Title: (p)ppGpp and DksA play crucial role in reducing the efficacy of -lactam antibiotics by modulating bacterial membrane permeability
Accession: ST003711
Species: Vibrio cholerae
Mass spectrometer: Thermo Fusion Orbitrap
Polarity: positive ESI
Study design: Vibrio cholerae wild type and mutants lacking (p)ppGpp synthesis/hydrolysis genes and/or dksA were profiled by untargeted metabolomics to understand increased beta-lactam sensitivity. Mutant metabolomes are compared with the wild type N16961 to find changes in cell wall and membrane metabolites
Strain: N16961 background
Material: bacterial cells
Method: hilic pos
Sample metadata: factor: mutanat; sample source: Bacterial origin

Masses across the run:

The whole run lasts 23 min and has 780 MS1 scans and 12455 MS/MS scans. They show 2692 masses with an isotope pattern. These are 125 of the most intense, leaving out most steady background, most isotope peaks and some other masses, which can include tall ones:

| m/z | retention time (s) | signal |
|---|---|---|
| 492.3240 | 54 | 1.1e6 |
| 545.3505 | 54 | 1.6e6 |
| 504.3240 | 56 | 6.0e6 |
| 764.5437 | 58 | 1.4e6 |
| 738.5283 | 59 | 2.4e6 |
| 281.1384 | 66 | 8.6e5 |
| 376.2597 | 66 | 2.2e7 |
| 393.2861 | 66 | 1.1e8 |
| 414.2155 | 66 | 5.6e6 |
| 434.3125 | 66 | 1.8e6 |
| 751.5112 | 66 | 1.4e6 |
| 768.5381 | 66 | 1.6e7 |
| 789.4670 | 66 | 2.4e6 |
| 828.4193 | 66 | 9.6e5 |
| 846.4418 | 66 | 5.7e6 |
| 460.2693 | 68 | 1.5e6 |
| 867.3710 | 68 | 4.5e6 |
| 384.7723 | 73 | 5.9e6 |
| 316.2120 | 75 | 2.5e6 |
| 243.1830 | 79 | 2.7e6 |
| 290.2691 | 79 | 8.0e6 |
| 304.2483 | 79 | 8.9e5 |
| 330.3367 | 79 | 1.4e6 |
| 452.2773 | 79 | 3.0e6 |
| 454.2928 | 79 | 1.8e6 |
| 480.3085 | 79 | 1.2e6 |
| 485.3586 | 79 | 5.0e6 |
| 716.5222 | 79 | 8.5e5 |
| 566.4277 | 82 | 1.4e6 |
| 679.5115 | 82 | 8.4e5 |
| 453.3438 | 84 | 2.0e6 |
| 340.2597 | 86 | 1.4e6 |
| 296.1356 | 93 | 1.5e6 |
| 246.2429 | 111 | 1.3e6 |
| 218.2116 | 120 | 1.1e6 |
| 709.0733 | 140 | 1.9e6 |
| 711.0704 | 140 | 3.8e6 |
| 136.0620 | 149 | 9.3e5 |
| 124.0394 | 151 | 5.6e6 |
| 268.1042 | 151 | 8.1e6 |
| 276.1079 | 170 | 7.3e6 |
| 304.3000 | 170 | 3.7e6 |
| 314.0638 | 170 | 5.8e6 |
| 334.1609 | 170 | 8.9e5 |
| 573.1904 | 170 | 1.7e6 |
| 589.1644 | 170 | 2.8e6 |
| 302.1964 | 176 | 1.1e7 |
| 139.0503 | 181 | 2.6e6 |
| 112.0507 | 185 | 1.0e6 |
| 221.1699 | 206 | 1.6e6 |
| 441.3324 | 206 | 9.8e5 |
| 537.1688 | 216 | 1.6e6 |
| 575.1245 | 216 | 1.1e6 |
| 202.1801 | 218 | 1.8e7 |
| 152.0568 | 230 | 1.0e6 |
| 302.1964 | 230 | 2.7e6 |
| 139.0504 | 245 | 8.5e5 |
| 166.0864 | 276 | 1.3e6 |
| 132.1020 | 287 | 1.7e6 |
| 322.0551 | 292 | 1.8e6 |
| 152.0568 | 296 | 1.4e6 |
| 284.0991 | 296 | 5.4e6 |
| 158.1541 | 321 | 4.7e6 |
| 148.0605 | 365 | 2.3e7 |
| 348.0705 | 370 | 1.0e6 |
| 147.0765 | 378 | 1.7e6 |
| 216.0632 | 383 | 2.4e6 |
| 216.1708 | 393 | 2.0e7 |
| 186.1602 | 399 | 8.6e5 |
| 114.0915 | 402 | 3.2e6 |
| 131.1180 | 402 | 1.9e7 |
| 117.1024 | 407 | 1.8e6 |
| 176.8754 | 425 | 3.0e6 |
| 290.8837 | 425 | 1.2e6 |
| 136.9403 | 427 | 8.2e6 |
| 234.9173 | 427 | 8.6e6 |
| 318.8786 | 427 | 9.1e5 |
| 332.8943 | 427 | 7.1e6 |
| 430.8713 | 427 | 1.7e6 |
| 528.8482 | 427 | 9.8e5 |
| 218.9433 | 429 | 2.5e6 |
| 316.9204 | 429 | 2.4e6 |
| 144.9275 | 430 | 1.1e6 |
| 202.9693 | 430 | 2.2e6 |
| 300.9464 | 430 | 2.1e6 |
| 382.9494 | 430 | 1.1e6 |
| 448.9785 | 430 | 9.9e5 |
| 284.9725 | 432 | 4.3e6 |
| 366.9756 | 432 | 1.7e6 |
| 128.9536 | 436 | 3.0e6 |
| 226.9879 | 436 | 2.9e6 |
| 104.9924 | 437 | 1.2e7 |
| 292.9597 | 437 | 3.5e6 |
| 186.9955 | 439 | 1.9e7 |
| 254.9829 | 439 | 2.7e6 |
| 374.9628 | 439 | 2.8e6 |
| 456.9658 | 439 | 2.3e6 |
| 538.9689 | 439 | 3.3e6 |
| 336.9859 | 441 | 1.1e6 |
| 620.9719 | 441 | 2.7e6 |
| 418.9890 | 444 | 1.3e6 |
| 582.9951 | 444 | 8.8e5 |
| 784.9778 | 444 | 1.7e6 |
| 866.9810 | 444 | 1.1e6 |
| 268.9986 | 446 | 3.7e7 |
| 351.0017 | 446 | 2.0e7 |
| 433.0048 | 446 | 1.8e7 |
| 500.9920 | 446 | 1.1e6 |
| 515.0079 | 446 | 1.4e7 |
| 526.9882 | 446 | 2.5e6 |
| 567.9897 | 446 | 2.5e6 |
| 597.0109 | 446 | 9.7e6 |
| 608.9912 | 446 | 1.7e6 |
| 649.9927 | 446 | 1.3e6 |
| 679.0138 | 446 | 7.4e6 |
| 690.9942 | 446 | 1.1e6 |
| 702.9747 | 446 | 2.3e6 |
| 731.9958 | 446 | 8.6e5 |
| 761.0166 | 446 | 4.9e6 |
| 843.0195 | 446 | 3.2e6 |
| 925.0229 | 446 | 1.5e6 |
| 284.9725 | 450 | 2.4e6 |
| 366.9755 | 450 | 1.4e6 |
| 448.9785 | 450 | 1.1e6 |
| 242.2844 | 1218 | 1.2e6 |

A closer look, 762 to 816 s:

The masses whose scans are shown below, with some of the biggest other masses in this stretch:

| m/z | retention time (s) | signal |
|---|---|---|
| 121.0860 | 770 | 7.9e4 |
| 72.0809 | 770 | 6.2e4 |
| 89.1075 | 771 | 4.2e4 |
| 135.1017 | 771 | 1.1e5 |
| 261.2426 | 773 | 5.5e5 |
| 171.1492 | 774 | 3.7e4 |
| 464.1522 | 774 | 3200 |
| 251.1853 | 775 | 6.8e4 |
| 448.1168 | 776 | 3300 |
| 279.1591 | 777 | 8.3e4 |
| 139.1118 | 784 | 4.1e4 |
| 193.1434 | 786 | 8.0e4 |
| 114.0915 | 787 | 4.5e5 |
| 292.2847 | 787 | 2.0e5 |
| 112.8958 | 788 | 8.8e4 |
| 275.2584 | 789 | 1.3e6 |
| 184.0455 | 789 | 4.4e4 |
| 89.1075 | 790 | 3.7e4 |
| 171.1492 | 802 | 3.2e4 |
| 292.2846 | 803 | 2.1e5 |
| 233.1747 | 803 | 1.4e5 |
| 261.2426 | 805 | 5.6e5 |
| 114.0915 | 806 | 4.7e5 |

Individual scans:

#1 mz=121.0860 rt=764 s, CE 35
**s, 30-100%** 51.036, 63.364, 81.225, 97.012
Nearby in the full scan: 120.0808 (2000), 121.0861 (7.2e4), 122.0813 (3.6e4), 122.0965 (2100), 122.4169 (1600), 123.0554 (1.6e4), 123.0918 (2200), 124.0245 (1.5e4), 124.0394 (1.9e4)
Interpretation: Tentative composition C5H13O3+. This scan alone may not settle the call. Some main peaks are unassigned, so the spectrum may be mixed.

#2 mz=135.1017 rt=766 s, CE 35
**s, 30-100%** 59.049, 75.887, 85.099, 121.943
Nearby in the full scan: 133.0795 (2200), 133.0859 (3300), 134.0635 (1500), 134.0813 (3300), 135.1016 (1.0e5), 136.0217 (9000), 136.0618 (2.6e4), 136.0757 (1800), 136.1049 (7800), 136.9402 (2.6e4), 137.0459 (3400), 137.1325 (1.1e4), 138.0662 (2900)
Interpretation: Likely formula C6H14O3 ([M+H]+, ion C6H15O3+). Some main peaks are unassigned, so the spectrum may be mixed.

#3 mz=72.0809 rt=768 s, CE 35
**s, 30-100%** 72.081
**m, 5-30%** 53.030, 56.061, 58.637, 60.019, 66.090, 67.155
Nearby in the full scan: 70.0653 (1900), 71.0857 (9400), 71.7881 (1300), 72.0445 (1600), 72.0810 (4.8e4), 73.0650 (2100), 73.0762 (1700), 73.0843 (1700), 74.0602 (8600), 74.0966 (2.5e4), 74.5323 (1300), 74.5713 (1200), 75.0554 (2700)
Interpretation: Tentative composition C4H10N+.

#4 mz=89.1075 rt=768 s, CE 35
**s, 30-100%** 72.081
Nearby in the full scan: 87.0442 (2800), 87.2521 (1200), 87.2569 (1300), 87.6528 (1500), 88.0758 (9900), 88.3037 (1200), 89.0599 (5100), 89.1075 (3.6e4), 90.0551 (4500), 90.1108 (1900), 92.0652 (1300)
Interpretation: Likely formula C4H12N2 ([M+H]+, ion C4H13N2+). Confidence 0.75.
Structure candidates for C4H12N2 [M+H]+, most likely first:
  Putrescine, NCCCCN, p=16%
  1,1-Dimethylethylenediamine, CN(C)CCN, p=5%
  N-Ethylethylenediamine, CCNCCN, p=5%
  3-aminopropyl(methanidyl)azanium, [CH2-][NH2+]CCCN, p=4%
  something else, p=70%
Peak formulas, by exact mass:
  72.081 C4H10N+ (loss of NH3)

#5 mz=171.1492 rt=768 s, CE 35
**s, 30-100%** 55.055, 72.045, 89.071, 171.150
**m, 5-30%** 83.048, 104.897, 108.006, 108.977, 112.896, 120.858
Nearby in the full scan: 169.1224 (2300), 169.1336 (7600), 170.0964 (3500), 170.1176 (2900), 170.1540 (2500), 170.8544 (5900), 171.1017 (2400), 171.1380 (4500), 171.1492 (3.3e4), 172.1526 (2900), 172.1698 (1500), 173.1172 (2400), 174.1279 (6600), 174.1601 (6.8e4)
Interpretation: Tentatively 3-Cyclohexyl-1,1-dimethylurea, CN(C)C(=O)NC1CCCCC1 (C9H18N2O, [M+H]+). This scan alone may not settle the call. Confidence 0.56.
Structure candidates for C9H18N2O [M+H]+, most likely first:
  3-Cyclohexyl-1,1-dimethylurea, CN(C)C(=O)NC1CCCCC1, p=56%
  N,N,4,4,6-pentamethyl-5,6-dihydro-1,3-oxazin-2-amine, CC1CC(C)(C)N=C(N(C)C)O1, p=4%
  something else, p=40%
Peak formulas, by exact mass:
  55.055 C4H7+
  72.045 C3H6NO+ (loss of C6H13N)
  89.071 C3H9N2O+ (loss of C6H10)
  171.150 precursor

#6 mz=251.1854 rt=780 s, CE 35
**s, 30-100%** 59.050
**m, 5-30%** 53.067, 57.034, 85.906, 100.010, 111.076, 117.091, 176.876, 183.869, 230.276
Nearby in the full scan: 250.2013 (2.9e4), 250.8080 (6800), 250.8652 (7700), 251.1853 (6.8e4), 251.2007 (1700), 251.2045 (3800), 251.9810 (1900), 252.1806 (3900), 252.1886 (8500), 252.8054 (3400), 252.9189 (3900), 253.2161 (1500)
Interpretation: Composition C12H27O5+; not identified further. This ion alone may not settle the call. Confidence 0.96.
Peak formulas, by exact mass:
  57.034 C3H5O+
  59.050 C3H7O+
  117.091 C6H13O2+

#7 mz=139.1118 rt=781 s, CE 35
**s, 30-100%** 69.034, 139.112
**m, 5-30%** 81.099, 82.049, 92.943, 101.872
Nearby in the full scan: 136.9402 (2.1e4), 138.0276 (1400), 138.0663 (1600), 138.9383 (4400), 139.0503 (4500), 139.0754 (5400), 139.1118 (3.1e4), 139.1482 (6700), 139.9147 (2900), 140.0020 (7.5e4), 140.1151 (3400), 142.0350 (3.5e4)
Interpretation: Composition C9H15O+; not identified further. Confidence 1.00.
Structure candidates for C9H14O [M+H]+, most likely first:
  Isophorone, CC1=CC(=O)CC(C)(C)C1, p=37%
  something else, p=63%
Peak formulas, by exact mass:
  69.034 C4H5O+ (loss of C5H10)
  139.112 precursor

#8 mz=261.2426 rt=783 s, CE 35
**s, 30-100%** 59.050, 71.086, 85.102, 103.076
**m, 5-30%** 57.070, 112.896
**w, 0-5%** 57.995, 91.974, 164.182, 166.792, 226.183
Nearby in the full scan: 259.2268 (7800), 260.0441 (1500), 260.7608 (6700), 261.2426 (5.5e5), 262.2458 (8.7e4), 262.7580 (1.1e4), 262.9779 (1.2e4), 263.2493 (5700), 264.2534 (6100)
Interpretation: Likely formula C15H32O3 ([M+H]+, ion C15H33O3+). Confidence 0.97. Class: Organooxygen compounds.
Structure candidates for C15H32O3 [M+H]+, most likely first:
  1-[2-(2-methoxyethoxy)ethoxy]decane, CCCCCCCCCCOCCOCCOC, p=45%
  something else, p=55%
Peak formulas, by exact mass:
  57.070 C4H9+
  59.050 C3H7O+
  71.086 C5H11+
  85.102 C6H13+
  103.076 C5H11O2+

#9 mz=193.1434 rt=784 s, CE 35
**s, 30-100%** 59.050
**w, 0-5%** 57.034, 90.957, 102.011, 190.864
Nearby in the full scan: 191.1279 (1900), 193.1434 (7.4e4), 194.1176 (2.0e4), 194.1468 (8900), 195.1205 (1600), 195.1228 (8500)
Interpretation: Composition C9H21O4+; not identified further. Confidence 0.93.
Structure candidates for C9H20O4 [M+H]+, most likely first:
  2-[2-(2-hydroxypropoxy)propoxy]propan-1-ol, CC(O)COC(C)COC(C)CO, p=28%
  3-[3-(3-hydroxypropoxy)propoxy]propan-1-ol, OCCCOCCCOCCCO, p=10%
  CC(CO)OCCCOCCCO (in silico), p=3%
  something else, p=59%
Peak formulas, by exact mass:
  59.050 C3H7O+

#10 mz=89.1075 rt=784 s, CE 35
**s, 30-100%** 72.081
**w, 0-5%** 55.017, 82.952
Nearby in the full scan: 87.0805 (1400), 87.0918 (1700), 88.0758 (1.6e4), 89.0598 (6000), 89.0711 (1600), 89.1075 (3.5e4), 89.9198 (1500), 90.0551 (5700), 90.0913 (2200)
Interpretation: Likely formula C4H12N2 ([M+H]+, ion C4H13N2+). Confidence 0.91.
Structure candidates for C4H12N2 [M+H]+, most likely first:
  Putrescine, NCCCCN, p=37%
  1,1-Dimethylethylenediamine, CN(C)CCN, p=5%
  something else, p=58%
Peak formulas, by exact mass:
  72.081 C4H10N+ (loss of NH3)

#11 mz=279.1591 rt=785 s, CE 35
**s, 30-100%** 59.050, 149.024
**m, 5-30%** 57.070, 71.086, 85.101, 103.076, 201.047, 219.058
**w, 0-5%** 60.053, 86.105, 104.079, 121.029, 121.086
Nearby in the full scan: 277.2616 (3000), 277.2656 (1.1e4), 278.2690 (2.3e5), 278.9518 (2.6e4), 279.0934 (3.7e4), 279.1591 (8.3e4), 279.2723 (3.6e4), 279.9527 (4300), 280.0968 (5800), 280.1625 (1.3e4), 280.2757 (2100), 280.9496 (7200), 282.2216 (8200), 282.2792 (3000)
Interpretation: Composition C16H23O4+; not identified further. Confidence 1.00. Class: Benzene and substituted derivatives.
Structure candidates for C16H22O4 [M+H]+, most likely first:
  Dibutyl phthalate, CCCCOC(=O)c1ccccc1C(=O)OCCCC, p=31%
  Octyl hydrogen phthalate, CCCCCCCCOC(=O)c1ccccc1C(=O)O, p=7%
  Diisobutyl phthalate, CC(C)COC(=O)c1ccccc1C(=O)OCC(C)C, p=7%
  something else, p=55%
Peak formulas, by exact mass:
  57.070 C4H9+
  59.050 C3H7O+
  71.086 C5H11+
  85.101 C6H13+
  103.076 C5H11O2+
  121.029 C7H5O2+
  121.086 C5H13O3+
  149.024 C8H5O3+

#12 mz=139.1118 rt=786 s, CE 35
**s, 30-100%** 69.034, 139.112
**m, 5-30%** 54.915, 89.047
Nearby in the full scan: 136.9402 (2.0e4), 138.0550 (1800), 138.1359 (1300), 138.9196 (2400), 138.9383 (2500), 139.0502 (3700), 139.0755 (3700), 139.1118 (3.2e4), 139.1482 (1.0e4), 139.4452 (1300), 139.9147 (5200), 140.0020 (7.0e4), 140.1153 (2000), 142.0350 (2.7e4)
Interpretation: Composition C9H15O+; not identified further. Confidence 1.00.
Structure candidates for C9H14O [M+H]+, most likely first:
  Isophorone, CC1=CC(=O)CC(C)(C)C1, p=34%
  something else, p=66%
Peak formulas, by exact mass:
  69.034 C4H5O+ (loss of C5H10)
  139.112 precursor

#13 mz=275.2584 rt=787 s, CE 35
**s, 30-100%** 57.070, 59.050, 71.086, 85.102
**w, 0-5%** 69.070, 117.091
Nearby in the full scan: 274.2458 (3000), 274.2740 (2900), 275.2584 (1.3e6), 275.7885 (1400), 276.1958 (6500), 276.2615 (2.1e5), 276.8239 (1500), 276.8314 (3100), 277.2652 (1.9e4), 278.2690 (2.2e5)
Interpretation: Likely formula C16H34O3 ([M+H]+, ion C16H35O3+). Confidence 0.99.
Structure candidates for C16H34O3 [M+H]+, most likely first:
  1-(1-decoxypropan-2-yloxy)propan-2-ol, CCCCCCCCCCOCC(C)OCC(C)O, p=11%
  CC(C)CCCC(C)CCOCC(C)OCC(C)O (in silico), p=8%
  something else, p=81%
Peak formulas, by exact mass:
  57.070 C4H9+
  59.050 C3H7O+
  69.070 C5H9+
  71.086 C5H11+
  85.102 C6H13+
  117.091 C6H13O2+

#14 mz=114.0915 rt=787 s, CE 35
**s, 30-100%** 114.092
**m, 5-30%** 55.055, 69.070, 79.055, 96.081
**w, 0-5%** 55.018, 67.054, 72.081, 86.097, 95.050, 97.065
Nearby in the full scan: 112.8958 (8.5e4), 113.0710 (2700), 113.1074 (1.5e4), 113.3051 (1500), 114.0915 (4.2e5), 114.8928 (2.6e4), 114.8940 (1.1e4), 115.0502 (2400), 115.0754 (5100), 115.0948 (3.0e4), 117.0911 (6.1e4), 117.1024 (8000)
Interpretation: Composition C6H12NO+; not identified further. Confidence 1.00.
Peak formulas, by exact mass:
  55.018 C3H3O+ (loss of C3H9N)
  55.055 C4H7+ (loss of C2H5NO)
  67.054 C5H7+ (loss of CH5NO)
  69.070 C5H9+ (loss of CH3NO)
  72.081 C4H10N+ (loss of C2H2O)
  79.055 C6H7+ (loss of H2O + NH3)
  86.097 C5H12N+ (loss of CO)
  96.081 C6H10N+ (loss of H2O)
  97.065 C6H9O+ (loss of NH3)
  114.092 precursor

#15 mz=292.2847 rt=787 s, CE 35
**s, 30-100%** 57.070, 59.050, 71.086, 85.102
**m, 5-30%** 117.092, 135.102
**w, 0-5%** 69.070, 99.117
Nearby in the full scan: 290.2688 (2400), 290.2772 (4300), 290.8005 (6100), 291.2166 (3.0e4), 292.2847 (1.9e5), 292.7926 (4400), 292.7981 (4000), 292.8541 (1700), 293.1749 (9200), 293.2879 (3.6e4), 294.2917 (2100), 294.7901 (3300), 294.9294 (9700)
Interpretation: Likely formula C16H34O3 ([M+NH4]+, ion C16H38NO3+). Confidence 0.95.
Peak formulas, by exact mass:
  57.070 C4H9+
  59.050 C3H7O+
  71.086 C5H11+
  85.102 C6H13+
  117.092 C6H13O2+
  135.102 C6H15O3+

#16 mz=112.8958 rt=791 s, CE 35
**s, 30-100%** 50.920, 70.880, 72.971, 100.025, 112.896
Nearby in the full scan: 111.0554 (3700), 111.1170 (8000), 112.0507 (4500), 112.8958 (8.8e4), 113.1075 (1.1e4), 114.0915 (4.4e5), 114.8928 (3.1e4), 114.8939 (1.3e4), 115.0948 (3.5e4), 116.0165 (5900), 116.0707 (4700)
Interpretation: Reads as inorganic or metal-containing ion. Confidence 0.65.

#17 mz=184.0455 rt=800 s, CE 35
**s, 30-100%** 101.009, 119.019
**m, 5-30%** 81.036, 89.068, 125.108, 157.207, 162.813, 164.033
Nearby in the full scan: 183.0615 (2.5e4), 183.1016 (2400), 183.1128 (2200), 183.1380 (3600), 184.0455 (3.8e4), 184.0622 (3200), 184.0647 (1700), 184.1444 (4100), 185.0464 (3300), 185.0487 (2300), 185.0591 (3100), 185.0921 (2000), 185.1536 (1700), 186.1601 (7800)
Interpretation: Probably not a sample metabolite as such: magnesium adduct ion, MgC6H10NO4+. Confidence 0.57.

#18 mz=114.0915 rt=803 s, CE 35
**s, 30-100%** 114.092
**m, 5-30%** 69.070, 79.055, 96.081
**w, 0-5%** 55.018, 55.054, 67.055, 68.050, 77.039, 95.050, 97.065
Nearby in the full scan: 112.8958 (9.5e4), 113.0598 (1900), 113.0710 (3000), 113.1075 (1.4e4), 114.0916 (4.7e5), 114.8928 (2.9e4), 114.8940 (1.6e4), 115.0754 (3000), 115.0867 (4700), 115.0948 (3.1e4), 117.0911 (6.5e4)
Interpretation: Composition C6H12NO+; not identified further. Confidence 1.00.
Peak formulas, by exact mass:
  55.018 C3H3O+ (loss of C3H9N)
  55.054 C4H7+ (loss of C2H5NO)
  67.055 C5H7+ (loss of CH5NO)
  68.050 C4H6N+ (loss of C2H6O)
  69.070 C5H9+ (loss of CH3NO)
  79.055 C6H7+ (loss of H2O + NH3)
  96.081 C6H10N+ (loss of H2O)
  97.065 C6H9O+ (loss of NH3)
  114.092 precursor

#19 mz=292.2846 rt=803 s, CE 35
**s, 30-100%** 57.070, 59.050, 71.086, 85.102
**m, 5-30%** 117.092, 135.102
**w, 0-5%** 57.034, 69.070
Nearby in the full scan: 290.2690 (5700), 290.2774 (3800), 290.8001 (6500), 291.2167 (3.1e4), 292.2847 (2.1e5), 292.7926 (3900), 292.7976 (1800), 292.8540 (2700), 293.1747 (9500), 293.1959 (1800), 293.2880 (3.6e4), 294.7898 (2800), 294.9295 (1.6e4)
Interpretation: Likely formula C16H34O3 ([M+NH4]+, ion C16H38NO3+). Confidence 0.95.
Peak formulas, by exact mass:
  57.070 C4H9+
  59.050 C3H7O+
  69.070 C5H9+
  71.086 C5H11+
  85.102 C6H13+
  117.092 C6H13O2+
  135.102 C6H15O3+

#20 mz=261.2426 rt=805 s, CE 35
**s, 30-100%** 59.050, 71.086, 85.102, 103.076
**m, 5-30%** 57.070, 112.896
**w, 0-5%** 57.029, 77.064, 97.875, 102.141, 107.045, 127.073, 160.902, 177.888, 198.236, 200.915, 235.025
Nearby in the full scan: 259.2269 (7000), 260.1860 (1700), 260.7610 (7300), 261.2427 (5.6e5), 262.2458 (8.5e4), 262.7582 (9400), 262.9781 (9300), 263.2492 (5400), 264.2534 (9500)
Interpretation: Likely formula C15H32O3 ([M+H]+, ion C15H33O3+). Confidence 0.96.
Structure candidates for C15H32O3 [M+H]+, most likely first:
  1-[2-(2-methoxyethoxy)ethoxy]decane, CCCCCCCCCCOCCOCCOC, p=45%
  something else, p=55%
Peak formulas, by exact mass:
  57.070 C4H9+
  59.050 C3H7O+
  71.086 C5H11+
  85.102 C6H13+
  103.076 C5H11O2+

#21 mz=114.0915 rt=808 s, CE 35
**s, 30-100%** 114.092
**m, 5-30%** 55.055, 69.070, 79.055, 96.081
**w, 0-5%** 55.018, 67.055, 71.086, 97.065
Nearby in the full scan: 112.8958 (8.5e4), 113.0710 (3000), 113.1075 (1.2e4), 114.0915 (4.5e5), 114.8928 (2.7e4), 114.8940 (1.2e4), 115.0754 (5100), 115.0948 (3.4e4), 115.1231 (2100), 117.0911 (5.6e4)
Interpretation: Composition C6H12NO+; not identified further. Confidence 1.00.
Peak formulas, by exact mass:
  55.018 C3H3O+ (loss of C3H9N)
  55.055 C4H7+ (loss of C2H5NO)
  67.055 C5H7+ (loss of CH5NO)
  69.070 C5H9+ (loss of CH3NO)
  71.086 C5H11+ (loss of HNCO)
  79.055 C6H7+ (loss of H2O + NH3)
  96.081 C6H10N+ (loss of H2O)
  97.065 C6H9O+ (loss of NH3)
  114.092 precursor

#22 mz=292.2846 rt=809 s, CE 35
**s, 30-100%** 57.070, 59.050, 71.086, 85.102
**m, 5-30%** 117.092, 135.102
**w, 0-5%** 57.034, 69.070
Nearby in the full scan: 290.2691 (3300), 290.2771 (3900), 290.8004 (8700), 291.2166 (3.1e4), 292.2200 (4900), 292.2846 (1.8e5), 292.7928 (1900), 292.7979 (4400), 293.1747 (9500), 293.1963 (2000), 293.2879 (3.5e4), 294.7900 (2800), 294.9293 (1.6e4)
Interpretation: Likely formula C16H34O3 ([M+NH4]+, ion C16H38NO3+). Confidence 0.95.
Peak formulas, by exact mass:
  57.070 C4H9+
  59.050 C3H7O+
  71.086 C5H11+
  85.102 C6H13+
  117.092 C6H13O2+
  135.102 C6H15O3+

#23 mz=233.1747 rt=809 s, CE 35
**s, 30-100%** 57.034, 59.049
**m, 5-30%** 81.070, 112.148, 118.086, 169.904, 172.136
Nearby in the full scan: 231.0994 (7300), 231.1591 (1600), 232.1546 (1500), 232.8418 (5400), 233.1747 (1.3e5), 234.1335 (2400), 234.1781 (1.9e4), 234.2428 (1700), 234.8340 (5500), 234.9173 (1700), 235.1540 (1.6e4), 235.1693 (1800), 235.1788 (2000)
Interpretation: Composition C12H25O4+; not identified further. Confidence 0.98.
Structure candidates, most likely first:
  C=CCOCC(C)OCC(C)OCC(C)O as [M+H]+, p=5%
  Tetrapropylene glycol, CC(O)COC(C)COC(C)COC(C)CO as [M+H-H2O]+, p=5%
  something else, p=90%
Peak formulas, by exact mass:
  57.034 C3H5O+
  59.049 C3H7O+
  81.070 C6H9+

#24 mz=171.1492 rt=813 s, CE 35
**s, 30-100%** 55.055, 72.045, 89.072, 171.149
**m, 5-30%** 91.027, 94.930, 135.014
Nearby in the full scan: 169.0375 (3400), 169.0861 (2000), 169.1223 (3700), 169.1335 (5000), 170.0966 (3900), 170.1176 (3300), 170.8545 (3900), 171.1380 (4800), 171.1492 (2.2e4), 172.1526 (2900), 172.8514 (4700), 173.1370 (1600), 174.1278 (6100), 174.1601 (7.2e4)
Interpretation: Likely formula C9H18N2O ([M+H]+, ion C9H19N2O+). Confidence 0.97.
Structure candidates for C9H18N2O [M+H]+, most likely first:
  3-Cyclohexyl-1,1-dimethylurea, CN(C)C(=O)NC1CCCCC1, p=32%
  N,N,4,4,6-pentamethyl-5,6-dihydro-1,3-oxazin-2-amine, CC1CC(C)(C)N=C(N(C)C)O1, p=4%
  something else, p=64%
Peak formulas, by exact mass:
  55.055 C4H7+
  72.045 C3H6NO+ (loss of C6H13N)
  89.072 C3H9N2O+ (loss of C6H10)
  171.149 precursor

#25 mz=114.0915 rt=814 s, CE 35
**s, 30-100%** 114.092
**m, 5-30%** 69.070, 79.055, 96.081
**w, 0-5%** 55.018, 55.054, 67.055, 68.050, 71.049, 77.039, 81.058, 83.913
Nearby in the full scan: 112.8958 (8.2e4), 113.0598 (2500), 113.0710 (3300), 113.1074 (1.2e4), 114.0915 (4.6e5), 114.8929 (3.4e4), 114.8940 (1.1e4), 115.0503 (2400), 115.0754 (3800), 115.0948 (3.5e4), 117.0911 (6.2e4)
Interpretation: Composition C6H12NO+; not identified further. Confidence 1.00.
Peak formulas, by exact mass:
  55.018 C3H3O+ (loss of C3H9N)
  55.054 C4H7+ (loss of C2H5NO)
  67.055 C5H7+ (loss of CH5NO)
  68.050 C4H6N+ (loss of C2H6O)
  69.070 C5H9+ (loss of CH3NO)
  71.049 C4H7O+ (loss of C2H5N)
  79.055 C6H7+ (loss of H2O + NH3)
  96.081 C6H10N+ (loss of H2O)
  114.092 precursor

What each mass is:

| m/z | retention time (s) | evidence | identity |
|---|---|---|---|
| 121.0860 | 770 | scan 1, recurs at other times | tentatively C5H13O3+ (the spectrum may be mixed) (perhaps background, or a peak's tail) |
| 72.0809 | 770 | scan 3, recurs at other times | tentatively C4H10N+ (perhaps background, or a peak's tail) |
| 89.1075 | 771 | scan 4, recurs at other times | probably C4H12N2 [M+H]+ (perhaps background, or a peak's tail) |
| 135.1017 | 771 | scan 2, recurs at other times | probably C6H14O3 [M+H]+ (the spectrum may be mixed) (perhaps background, or a peak's tail) |
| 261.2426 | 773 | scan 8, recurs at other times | probably C15H32O3 [M+H]+ (perhaps background, or a peak's tail) |
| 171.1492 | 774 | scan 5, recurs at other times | tentatively 3-Cyclohexyl-1,1-dimethylurea, C9H18N2O [M+H]+ (perhaps background, or a peak's tail) |
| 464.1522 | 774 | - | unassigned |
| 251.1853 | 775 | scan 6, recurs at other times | probably C12H27O5+ (perhaps background, or a peak's tail) |
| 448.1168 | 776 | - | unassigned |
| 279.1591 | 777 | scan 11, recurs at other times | C16H23O4+ (perhaps background, or a peak's tail) |
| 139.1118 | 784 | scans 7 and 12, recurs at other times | C9H15O+ (perhaps background, or a peak's tail) |
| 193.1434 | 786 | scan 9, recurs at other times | C9H21O4+ (perhaps background, or a peak's tail) |
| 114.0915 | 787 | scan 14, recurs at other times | C6H12NO+ (perhaps background, or a peak's tail) |
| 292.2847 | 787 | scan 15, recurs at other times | probably C16H34O3 [M+NH4]+ (perhaps background, or a peak's tail) |
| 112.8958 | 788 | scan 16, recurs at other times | probably an inorganic or metal-containing ion (perhaps background, or a peak's tail) |
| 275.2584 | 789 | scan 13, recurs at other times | probably C16H34O3 [M+H]+ (perhaps background, or a peak's tail) |
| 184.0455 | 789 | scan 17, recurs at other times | probably a magnesium adduct ion (perhaps background, or a peak's tail) |
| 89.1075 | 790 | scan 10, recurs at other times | probably C4H12N2 [M+H]+ (perhaps background, or a peak's tail) |
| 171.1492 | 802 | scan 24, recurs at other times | probably C9H18N2O [M+H]+ (perhaps background, or a peak's tail) |
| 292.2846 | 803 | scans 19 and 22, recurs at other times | probably C16H34O3 [M+NH4]+ (perhaps background, or a peak's tail) |
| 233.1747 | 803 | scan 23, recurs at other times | C12H25O4+ (perhaps background, or a peak's tail) |
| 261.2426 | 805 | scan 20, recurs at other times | probably C15H32O3 [M+H]+ (perhaps background, or a peak's tail) |
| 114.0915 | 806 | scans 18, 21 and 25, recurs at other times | C6H12NO+ (perhaps background, or a peak's tail) |